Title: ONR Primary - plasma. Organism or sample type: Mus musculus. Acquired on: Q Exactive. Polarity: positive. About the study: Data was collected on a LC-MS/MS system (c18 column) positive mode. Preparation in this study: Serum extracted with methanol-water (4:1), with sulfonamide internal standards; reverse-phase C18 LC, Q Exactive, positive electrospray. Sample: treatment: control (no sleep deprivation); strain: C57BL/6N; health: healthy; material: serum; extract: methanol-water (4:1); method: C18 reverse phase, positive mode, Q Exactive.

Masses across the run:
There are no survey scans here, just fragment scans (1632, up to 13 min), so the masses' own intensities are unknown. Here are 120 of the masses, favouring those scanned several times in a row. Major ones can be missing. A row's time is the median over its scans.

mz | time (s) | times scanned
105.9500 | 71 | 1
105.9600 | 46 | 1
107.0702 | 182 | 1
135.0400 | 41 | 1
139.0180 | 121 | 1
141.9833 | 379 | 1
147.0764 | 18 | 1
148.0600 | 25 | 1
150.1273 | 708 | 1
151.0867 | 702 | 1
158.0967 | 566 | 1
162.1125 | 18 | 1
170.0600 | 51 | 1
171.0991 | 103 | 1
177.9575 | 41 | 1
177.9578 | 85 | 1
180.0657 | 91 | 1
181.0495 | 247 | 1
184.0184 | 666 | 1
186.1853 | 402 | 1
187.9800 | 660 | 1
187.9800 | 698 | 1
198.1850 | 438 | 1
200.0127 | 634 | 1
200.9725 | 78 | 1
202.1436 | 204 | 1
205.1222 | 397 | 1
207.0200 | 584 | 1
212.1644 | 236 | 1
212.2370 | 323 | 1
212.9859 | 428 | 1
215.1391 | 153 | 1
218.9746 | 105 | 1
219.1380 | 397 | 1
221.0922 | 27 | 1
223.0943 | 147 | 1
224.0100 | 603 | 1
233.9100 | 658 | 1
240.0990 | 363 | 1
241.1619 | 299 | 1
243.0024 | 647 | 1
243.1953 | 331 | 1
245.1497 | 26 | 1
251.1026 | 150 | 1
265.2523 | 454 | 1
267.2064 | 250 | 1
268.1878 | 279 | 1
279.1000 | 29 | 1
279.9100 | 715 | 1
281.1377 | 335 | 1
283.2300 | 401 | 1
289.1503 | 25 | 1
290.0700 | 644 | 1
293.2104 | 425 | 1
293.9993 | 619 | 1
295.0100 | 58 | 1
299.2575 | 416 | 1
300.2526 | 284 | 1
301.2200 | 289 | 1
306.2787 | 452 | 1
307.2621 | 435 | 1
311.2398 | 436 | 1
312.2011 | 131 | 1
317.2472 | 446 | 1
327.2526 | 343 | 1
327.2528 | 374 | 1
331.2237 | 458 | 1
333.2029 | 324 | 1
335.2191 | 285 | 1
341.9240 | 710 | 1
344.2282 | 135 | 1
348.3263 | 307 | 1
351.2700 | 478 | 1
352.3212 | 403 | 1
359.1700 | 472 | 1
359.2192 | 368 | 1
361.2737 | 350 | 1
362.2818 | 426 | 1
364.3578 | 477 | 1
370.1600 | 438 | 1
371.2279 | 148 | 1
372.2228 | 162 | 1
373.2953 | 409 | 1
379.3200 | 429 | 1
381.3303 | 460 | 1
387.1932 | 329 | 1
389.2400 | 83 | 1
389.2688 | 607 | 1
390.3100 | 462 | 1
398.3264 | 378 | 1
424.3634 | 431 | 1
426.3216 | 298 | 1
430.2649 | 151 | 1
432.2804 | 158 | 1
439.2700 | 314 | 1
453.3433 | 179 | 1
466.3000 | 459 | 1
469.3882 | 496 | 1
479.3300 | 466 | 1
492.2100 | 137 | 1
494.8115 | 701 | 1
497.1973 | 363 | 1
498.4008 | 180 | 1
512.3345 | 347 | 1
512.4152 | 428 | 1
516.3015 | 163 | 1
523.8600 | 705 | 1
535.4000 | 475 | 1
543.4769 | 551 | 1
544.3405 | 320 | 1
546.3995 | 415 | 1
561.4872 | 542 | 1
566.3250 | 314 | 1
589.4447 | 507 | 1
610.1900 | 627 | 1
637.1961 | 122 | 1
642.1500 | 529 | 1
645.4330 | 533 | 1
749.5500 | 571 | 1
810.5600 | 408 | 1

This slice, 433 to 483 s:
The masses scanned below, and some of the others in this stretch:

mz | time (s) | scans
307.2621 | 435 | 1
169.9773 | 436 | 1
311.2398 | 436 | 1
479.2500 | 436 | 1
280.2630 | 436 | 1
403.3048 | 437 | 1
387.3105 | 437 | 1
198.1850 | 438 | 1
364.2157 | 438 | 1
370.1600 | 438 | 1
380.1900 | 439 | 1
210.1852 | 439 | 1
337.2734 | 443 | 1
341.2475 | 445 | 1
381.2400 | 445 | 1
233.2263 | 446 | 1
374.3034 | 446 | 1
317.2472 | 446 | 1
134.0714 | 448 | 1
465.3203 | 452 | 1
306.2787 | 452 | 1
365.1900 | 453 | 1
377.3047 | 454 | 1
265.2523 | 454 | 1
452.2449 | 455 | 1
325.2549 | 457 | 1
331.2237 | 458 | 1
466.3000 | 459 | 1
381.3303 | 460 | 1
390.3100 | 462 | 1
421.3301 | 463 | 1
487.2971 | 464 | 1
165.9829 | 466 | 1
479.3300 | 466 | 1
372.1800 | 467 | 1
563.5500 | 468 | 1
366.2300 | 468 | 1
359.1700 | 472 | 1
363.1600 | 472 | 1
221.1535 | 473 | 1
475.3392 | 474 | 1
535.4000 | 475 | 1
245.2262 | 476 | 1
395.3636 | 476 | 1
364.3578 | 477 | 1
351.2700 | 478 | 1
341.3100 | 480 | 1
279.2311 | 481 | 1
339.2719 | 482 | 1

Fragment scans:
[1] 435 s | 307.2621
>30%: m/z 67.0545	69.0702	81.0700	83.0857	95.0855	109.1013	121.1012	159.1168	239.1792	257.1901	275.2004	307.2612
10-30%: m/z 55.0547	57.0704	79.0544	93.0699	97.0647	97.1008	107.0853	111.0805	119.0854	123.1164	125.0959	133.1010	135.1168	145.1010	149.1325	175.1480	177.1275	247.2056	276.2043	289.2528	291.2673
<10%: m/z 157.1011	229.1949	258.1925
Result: The ion is C20H35O2+. Confidence 0.99.
Fragment ions:
- 307.2612 = C20H35O2+ (precursor)
- 289.2528 = C20H33O+ (H2O lost)
- 247.2056 = C17H27O+ (C3H8O lost)
- 229.1949 = C17H25+
- 177.1275 = C12H17O+
- 175.1480 = C13H19+
- 159.1168 = C12H15+
- 157.1011 = C12H13+
- 149.1325 = C11H17+
- 145.1010 = C11H13+
- 135.1168 = C10H15+
- 133.1010 = C10H13+
- 125.0959 = C8H13O+
- 123.1164 = C9H15+
- 121.1012 = C9H13+
- 119.0854 = C9H11+
- 111.0805 = C7H11O+
- 109.1013 = C8H13+
- 107.0853 = C8H11+
- 97.1008 = C7H13+
- 97.0647 = C6H9O+
- 95.0855 = C7H11+
- 93.0699 = C7H9+
- 83.0857 = C6H11+
- 81.0700 = C6H9+
- 79.0544 = C6H7+
- 69.0702 = C5H9+
- 67.0545 = C5H7+
- 57.0704 = C4H9+
- 55.0547 = C4H7+

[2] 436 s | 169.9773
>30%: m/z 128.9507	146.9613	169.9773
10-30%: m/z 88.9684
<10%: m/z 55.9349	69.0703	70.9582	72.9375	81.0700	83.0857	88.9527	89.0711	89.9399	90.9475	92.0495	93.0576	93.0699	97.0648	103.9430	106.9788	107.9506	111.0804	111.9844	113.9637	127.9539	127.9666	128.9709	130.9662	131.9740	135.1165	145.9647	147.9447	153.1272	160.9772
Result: Likely inorganic or metal-containing ion. Confidence 0.80.

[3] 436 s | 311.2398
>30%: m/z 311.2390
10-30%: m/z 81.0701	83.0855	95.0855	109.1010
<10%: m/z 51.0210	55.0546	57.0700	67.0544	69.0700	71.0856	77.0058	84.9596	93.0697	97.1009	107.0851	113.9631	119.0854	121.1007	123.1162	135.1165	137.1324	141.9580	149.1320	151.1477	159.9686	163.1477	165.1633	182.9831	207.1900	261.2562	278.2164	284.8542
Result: Small ions: 165.1633 C12H21+, 163.1477 C12H19+, 151.1477 C11H19+, 149.1320 C11H17+, 137.1324 C10H17+, 135.1165 C10H15+, 123.1162 C9H15+, 121.1007 C9H13+, 109.1010 C8H13+, 107.0851 C8H11+, 97.1009 C7H13+, 95.0855 C7H11+, 93.0697 C7H9+, 83.0855 C6H11+, 81.0701 C6H9+, 71.0856 C5H11+, 69.0700 C5H9+, 67.0544 C5H7+, 57.0700 C4H9+, 55.0546 C4H7+. Candidate ion formulas, none certain: C19H35OS+, score 0.16. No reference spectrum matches.

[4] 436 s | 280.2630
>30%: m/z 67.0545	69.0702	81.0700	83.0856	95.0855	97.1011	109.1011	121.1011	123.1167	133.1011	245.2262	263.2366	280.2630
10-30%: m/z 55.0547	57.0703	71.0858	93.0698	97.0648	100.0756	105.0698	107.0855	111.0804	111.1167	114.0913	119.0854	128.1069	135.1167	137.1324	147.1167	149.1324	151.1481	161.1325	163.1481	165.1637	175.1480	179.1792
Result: The ion is C18H34NO+. Confidence 1.00. Likely class: Fatty Acyls.
Fragment ions:
- 280.2630 = C18H34NO+ (precursor)
- 263.2366 = C18H31O+ (NH3 lost)
- 245.2262 = C18H29+ (H2O + NH3 lost)
- 179.1792 = C13H23+
- 165.1637 = C12H21+
- 163.1481 = C12H19+
- 151.1481 = C11H19+
- 149.1324 = C11H17+
- 147.1167 = C11H15+
- 137.1324 = C10H17+
- 135.1167 = C10H15+
- 133.1011 = C10H13+
- 128.1069 = C7H14NO+
- 123.1167 = C9H15+
- 121.1011 = C9H13+
- 119.0854 = C9H11+
- 114.0913 = C6H12NO+
- 111.1167 = C8H15+
- 111.0804 = C7H11O+
- 109.1011 = C8H13+
- 107.0855 = C8H11+
- 105.0698 = C8H9+
- 100.0756 = C5H10NO+
- 97.1011 = C7H13+
- 97.0648 = C6H9O+
- 95.0855 = C7H11+
- 93.0698 = C7H9+
- 83.0856 = C6H11+
- 81.0700 = C6H9+
- 71.0858 = C5H11+
- 69.0702 = C5H9+
- 67.0545 = C5H7+
- 57.0703 = C4H9+
- 55.0547 = C4H7+

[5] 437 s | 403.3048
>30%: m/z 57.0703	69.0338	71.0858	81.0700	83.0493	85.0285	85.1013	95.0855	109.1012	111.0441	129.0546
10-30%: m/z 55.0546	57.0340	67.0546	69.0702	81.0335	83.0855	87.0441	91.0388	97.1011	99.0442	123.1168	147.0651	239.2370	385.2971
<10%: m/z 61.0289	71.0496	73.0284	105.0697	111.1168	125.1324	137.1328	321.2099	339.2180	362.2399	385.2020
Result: [M+H]+ of C22H42O6; a weak lead is Span 40, CCCCCCCCCCCCCCCC(=O)OCC(O)C1OCC(O)C1O or something close to it. Confidence 0.66. Likely class: Fatty Acyls.
Fragment ions:
- 239.2370 = C16H31O+
- 147.0651 = C6H11O4+
- 137.1328 = C10H17+
- 129.0546 = C6H9O3+
- 123.1168 = C9H15+
- 111.1168 = C8H15+
- 111.0441 = C6H7O2+
- 109.1012 = C8H13+
- 105.0697 = C8H9+
- 99.0442 = C5H7O2+
- 97.1011 = C7H13+
- 95.0855 = C7H11+
- 91.0388 = C3H7O3+
- 87.0441 = C4H7O2+
- 85.1013 = C6H13+
- 85.0285 = C4H5O2+
- 83.0855 = C6H11+
- 83.0493 = C5H7O+
- 81.0700 = C6H9+
- 81.0335 = C5H5O+
- 71.0858 = C5H11+
- 71.0496 = C4H7O+
- 69.0702 = C5H9+
- 69.0338 = C4H5O+
- 67.0546 = C5H7+
- 61.0289 = C2H5O2+
- 57.0703 = C4H9+
- 57.0340 = C3H5O+
- 55.0546 = C4H7+

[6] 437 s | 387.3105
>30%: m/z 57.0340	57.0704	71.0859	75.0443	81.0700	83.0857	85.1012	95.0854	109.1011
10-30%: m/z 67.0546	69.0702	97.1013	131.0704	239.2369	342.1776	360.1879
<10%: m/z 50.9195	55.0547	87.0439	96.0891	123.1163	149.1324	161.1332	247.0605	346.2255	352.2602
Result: Ion C22H43O5+, likely [M+H]+ of C22H42O5; structure open. Confidence 0.84.
Fragment ions:
- 239.2369 = C16H31O+
- 161.1332 = C12H17+
- 149.1324 = C11H17+
- 131.0704 = C6H11O3+
- 123.1163 = C9H15+
- 109.1011 = C8H13+
- 97.1013 = C7H13+
- 95.0854 = C7H11+
- 87.0439 = C4H7O2+
- 85.1012 = C6H13+
- 83.0857 = C6H11+
- 81.0700 = C6H9+
- 75.0443 = C3H7O2+
- 71.0859 = C5H11+
- 69.0702 = C5H9+
- 67.0546 = C5H7+
- 57.0704 = C4H9+
- 57.0340 = C3H5O+
- 55.0547 = C4H7+

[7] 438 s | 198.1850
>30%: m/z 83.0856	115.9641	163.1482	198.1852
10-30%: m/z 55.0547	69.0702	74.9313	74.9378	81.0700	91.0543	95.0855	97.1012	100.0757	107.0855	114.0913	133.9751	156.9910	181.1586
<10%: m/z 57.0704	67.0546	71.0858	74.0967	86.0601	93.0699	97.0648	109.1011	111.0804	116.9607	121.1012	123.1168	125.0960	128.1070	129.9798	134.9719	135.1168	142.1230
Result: The ion is C12H24NO+. Confidence 0.99.
Fragment ions:
- 198.1852 = C12H24NO+ (precursor)
- 181.1586 = C12H21O+ (NH3 lost)
- 163.1482 = C12H19+ (H2O + NH3 lost)
- 135.1168 = C10H15+
- 128.1070 = C7H14NO+ (C5H10 lost)
- 125.0960 = C8H13O+ (C4H11N lost)
- 123.1168 = C9H15+ (C3H9NO lost)
- 121.1012 = C9H13+
- 114.0913 = C6H12NO+ (C6H12 lost)
- 111.0804 = C7H11O+ (C5H13N lost)
- 109.1011 = C8H13+ (C4H11NO lost)
- 107.0855 = C8H11+
- 100.0757 = C5H10NO+ (C7H14 lost)
- 97.1012 = C7H13+
- 97.0648 = C6H9O+
- 95.0855 = C7H11+
- 93.0699 = C7H9+
- 91.0543 = C7H7+
- 86.0601 = C4H8NO+
- 83.0856 = C6H11+
- 81.0700 = C6H9+
- 74.0967 = C4H12N+
- 71.0858 = C5H11+
- 69.0702 = C5H9+
- 57.0704 = C4H9+
- 55.0547 = C4H7+

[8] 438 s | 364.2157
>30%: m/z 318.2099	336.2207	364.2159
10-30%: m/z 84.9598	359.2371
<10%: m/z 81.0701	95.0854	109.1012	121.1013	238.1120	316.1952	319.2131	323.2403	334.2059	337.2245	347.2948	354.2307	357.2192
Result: Losses from the precursor: CO to 336.2207, CH2O2 to 318.2099. Candidate ion formulas, none certain: C17H34NO5S+, score 0.35. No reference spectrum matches.

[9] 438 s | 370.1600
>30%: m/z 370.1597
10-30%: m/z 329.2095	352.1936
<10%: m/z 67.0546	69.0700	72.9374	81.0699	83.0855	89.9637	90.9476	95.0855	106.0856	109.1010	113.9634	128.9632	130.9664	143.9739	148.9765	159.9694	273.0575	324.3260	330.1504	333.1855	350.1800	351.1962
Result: Probably not a sample metabolite as such: iron adduct ion, FeC18H33NOCl+. Confidence 0.70.

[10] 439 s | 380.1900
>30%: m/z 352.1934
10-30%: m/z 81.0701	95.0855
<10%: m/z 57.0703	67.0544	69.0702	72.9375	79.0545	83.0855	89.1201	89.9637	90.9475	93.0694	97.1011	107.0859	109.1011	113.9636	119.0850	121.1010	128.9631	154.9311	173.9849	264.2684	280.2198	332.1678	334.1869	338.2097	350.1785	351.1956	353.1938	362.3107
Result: Small ions: 97.1011 C7H13+, 95.0855 C7H11+, 93.0694 C7H9+, 83.0855 C6H11+, 81.0701 C6H9+, 69.0702 C5H9+, 67.0544 C5H7+. Candidate ion formulas, none certain: C20H30NO4S+, score 0.41. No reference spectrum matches.

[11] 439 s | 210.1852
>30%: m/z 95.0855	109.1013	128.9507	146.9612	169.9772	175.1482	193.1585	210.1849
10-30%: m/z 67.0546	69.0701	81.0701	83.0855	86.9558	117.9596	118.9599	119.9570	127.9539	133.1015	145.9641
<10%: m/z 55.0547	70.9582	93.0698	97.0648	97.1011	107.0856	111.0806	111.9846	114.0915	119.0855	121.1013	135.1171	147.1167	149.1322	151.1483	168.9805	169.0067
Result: The ion is C13H24NO+. Much of the strong signal is not assigned to this ion.

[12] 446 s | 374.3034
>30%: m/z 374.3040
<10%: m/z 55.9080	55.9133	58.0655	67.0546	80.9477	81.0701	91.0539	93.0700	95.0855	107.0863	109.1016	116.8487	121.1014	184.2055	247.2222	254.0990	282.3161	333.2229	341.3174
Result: The ion is C22H41NNaO2+. This ion alone may not settle the call. Confidence 0.91.
Fragment ions:
- 374.3040 = C22H41NNaO2+ (precursor)
- 282.3161 = C19H40N+ (C3HNaO2 lost)
- 184.2055 = C12H26N+
- 121.1014 = C9H13+
- 109.1016 = C8H13+
- 107.0863 = C8H11+
- 95.0855 = C7H11+
- 93.0700 = C7H9+
- 91.0539 = C7H7+
- 81.0701 = C6H9+
- 67.0546 = C5H7+
- 58.0655 = C3H8N+

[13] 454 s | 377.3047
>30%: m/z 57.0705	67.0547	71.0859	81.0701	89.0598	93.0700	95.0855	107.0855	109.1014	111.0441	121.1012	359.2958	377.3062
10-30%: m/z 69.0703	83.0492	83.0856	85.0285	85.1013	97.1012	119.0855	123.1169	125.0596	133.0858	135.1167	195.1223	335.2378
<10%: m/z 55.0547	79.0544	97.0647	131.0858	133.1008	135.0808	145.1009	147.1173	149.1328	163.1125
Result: The ion is C24H41O3+. Confidence 0.98.
Fragment ions:
- 377.3062 = C24H41O3+ (precursor)
- 359.2958 = C24H39O2+ (H2O lost)
- 163.1125 = C11H15O+
- 149.1328 = C11H17+
- 147.1173 = C11H15+
- 145.1009 = C11H13+
- 135.1167 = C10H15+
- 135.0808 = C9H11O+
- 133.1008 = C10H13+
- 131.0858 = C10H11+
- 125.0596 = C7H9O2+
- 123.1169 = C9H15+
- 121.1012 = C9H13+
- 119.0855 = C9H11+
- 111.0441 = C6H7O2+
- 109.1014 = C8H13+
- 107.0855 = C8H11+
- 97.1012 = C7H13+
- 97.0647 = C6H9O+
- 95.0855 = C7H11+
- 93.0700 = C7H9+
- 85.1013 = C6H13+
- 85.0285 = C4H5O2+
- 83.0856 = C6H11+
- 83.0492 = C5H7O+
- 81.0701 = C6H9+
- 79.0544 = C6H7+
- 71.0859 = C5H11+
- 69.0703 = C5H9+
- 67.0547 = C5H7+
- 57.0705 = C4H9+
- 55.0547 = C4H7+

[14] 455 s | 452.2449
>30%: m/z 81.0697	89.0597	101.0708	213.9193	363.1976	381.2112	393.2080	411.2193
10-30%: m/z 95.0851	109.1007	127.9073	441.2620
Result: Small ions: 109.1007 C8H13+, 101.0708 C4H9N2O+, 95.0851 C7H11+, 89.0597 C4H9O2+, 81.0697 C6H9+. No formula scored well. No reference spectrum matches.

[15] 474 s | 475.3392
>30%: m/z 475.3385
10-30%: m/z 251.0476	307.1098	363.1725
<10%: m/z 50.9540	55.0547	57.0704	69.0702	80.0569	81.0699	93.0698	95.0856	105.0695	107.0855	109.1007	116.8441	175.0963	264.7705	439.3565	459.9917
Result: The ion is C27H48NaO5+. This ion alone may not settle the call.

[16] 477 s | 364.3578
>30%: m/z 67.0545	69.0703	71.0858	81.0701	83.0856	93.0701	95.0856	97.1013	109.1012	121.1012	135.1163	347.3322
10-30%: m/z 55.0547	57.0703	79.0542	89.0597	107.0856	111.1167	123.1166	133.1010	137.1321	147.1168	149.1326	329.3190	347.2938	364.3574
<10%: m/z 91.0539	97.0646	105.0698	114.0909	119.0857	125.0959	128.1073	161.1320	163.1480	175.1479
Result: The ion is C24H46NO+. Confidence 1.00.
Fragment ions:
- 364.3574 = C24H46NO+ (precursor)
- 347.3322 = C24H43O+ (NH3 lost)
- 329.3190 = C24H41+ (H2O + NH3 lost)
- 175.1479 = C13H19+
- 163.1480 = C12H19+
- 161.1320 = C12H17+
- 149.1326 = C11H17+
- 147.1168 = C11H15+
- 137.1321 = C10H17+
- 135.1163 = C10H15+
- 133.1010 = C10H13+
- 128.1073 = C7H14NO+
- 125.0959 = C8H13O+
- 123.1166 = C9H15+
- 121.1012 = C9H13+
- 119.0857 = C9H11+
- 114.0909 = C6H12NO+
- 111.1167 = C8H15+
- 109.1012 = C8H13+
- 107.0856 = C8H11+
- 105.0698 = C8H9+
- 97.1013 = C7H13+
- 97.0646 = C6H9O+
- 95.0856 = C7H11+
- 93.0701 = C7H9+
- 91.0539 = C7H7+
- 83.0856 = C6H11+
- 81.0701 = C6H9+
- 79.0542 = C6H7+
- 71.0858 = C5H11+
- 69.0703 = C5H9+
- 67.0545 = C5H7+
- 57.0703 = C4H9+
- 55.0547 = C4H7+

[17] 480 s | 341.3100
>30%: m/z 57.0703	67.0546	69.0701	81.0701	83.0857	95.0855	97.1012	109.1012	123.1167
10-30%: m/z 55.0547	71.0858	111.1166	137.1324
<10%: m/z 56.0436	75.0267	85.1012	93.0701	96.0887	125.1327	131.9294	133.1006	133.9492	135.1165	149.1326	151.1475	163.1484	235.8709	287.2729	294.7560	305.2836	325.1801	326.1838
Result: Small ions: 137.1324 C10H17+, 135.1165 C10H15+, 133.1006 C10H13+, 125.1327 C9H17+, 123.1167 C9H15+, 111.1166 C8H15+, 109.1012 C8H13+, 97.1012 C7H13+, 95.0855 C7H11+, 93.0701 C7H9+, 85.1012 C6H13+, 83.0857 C6H11+, 81.0701 C6H9+, 71.0858 C5H11+, 69.0701 C5H9+, 67.0546 C5H7+, 57.0703 C4H9+, 55.0547 C4H7+. No formula scored well. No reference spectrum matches.

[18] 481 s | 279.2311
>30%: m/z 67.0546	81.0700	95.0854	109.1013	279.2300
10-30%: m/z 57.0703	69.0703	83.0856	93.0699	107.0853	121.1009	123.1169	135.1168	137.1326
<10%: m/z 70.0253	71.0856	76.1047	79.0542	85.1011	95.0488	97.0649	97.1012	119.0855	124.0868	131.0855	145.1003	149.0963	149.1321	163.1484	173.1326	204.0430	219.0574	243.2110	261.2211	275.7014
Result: [M+H-H2O]+ of FA 18:2;O, C18H32O3; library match, given at the level the spectrum supports. Class: fatty acid.
Fragment ions:
- 279.2300 = C18H31O2+ (precursor)
- 261.2211 = C18H29O+ (H2O lost)
- 163.1484 = C12H19+
- 149.1321 = C11H17+
- 149.0963 = C10H13O+
- 145.1003 = C11H13+
- 137.1326 = C10H17+
- 135.1168 = C10H15+
- 131.0855 = C10H11+
- 123.1169 = C9H15+
- 121.1009 = C9H13+
- 119.0855 = C9H11+
- 109.1013 = C8H13+
- 107.0853 = C8H11+
- 97.1012 = C7H13+
- 97.0649 = C6H9O+
- 95.0854 = C7H11+
- 93.0699 = C7H9+
- 85.1011 = C6H13+
- 83.0856 = C6H11+
- 81.0700 = C6H9+
- 79.0542 = C6H7+
- 71.0856 = C5H11+
- 69.0703 = C5H9+
- 67.0546 = C5H7+
- 57.0703 = C4H9+

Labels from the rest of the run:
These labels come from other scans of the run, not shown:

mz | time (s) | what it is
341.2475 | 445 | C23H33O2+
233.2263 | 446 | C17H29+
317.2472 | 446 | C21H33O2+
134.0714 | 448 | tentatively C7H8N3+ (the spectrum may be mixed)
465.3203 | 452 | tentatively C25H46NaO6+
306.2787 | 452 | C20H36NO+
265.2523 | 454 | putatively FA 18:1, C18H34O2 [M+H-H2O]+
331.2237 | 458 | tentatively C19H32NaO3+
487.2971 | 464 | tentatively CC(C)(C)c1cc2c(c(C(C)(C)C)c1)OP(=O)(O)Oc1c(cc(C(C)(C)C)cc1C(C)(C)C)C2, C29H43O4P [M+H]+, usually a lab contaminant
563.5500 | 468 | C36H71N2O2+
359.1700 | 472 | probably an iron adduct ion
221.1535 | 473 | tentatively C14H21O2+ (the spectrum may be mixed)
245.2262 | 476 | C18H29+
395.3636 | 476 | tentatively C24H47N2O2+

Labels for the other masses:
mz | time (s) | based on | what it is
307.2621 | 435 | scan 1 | C20H35O2+
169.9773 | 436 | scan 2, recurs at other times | probably an inorganic or metal-containing ion (perhaps background, or a peak's tail)
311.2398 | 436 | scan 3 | unlabelled
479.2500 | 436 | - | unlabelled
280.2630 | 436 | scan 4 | C18H34NO+
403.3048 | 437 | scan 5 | tentatively Span 40 or an isomer, C22H42O6 [M+H]+, usually a lab contaminant
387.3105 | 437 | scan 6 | probably C22H42O5 [M+H]+
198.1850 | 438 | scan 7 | C12H24NO+
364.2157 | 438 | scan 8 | unlabelled
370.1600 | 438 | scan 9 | probably an iron adduct ion
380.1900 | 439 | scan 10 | unlabelled
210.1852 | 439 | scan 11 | probably C13H24NO+ (the spectrum may be mixed)
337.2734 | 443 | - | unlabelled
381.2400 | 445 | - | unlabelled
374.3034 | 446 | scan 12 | probably C22H41NNaO2+
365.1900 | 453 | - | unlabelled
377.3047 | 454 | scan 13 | C24H41O3+
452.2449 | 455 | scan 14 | unlabelled
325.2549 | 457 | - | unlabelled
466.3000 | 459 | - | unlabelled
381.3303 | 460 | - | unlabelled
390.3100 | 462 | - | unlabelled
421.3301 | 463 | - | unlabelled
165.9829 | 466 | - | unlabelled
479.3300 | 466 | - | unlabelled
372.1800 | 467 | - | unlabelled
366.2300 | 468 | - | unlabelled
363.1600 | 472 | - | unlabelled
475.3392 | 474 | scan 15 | probably C27H48NaO5+
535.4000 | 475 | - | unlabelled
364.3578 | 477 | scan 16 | C24H46NO+
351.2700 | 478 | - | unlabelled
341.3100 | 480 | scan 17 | unlabelled
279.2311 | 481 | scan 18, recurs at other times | putatively FA 18:2;O, C18H32O3 [M+H-H2O]+ (perhaps background, or a peak's tail)
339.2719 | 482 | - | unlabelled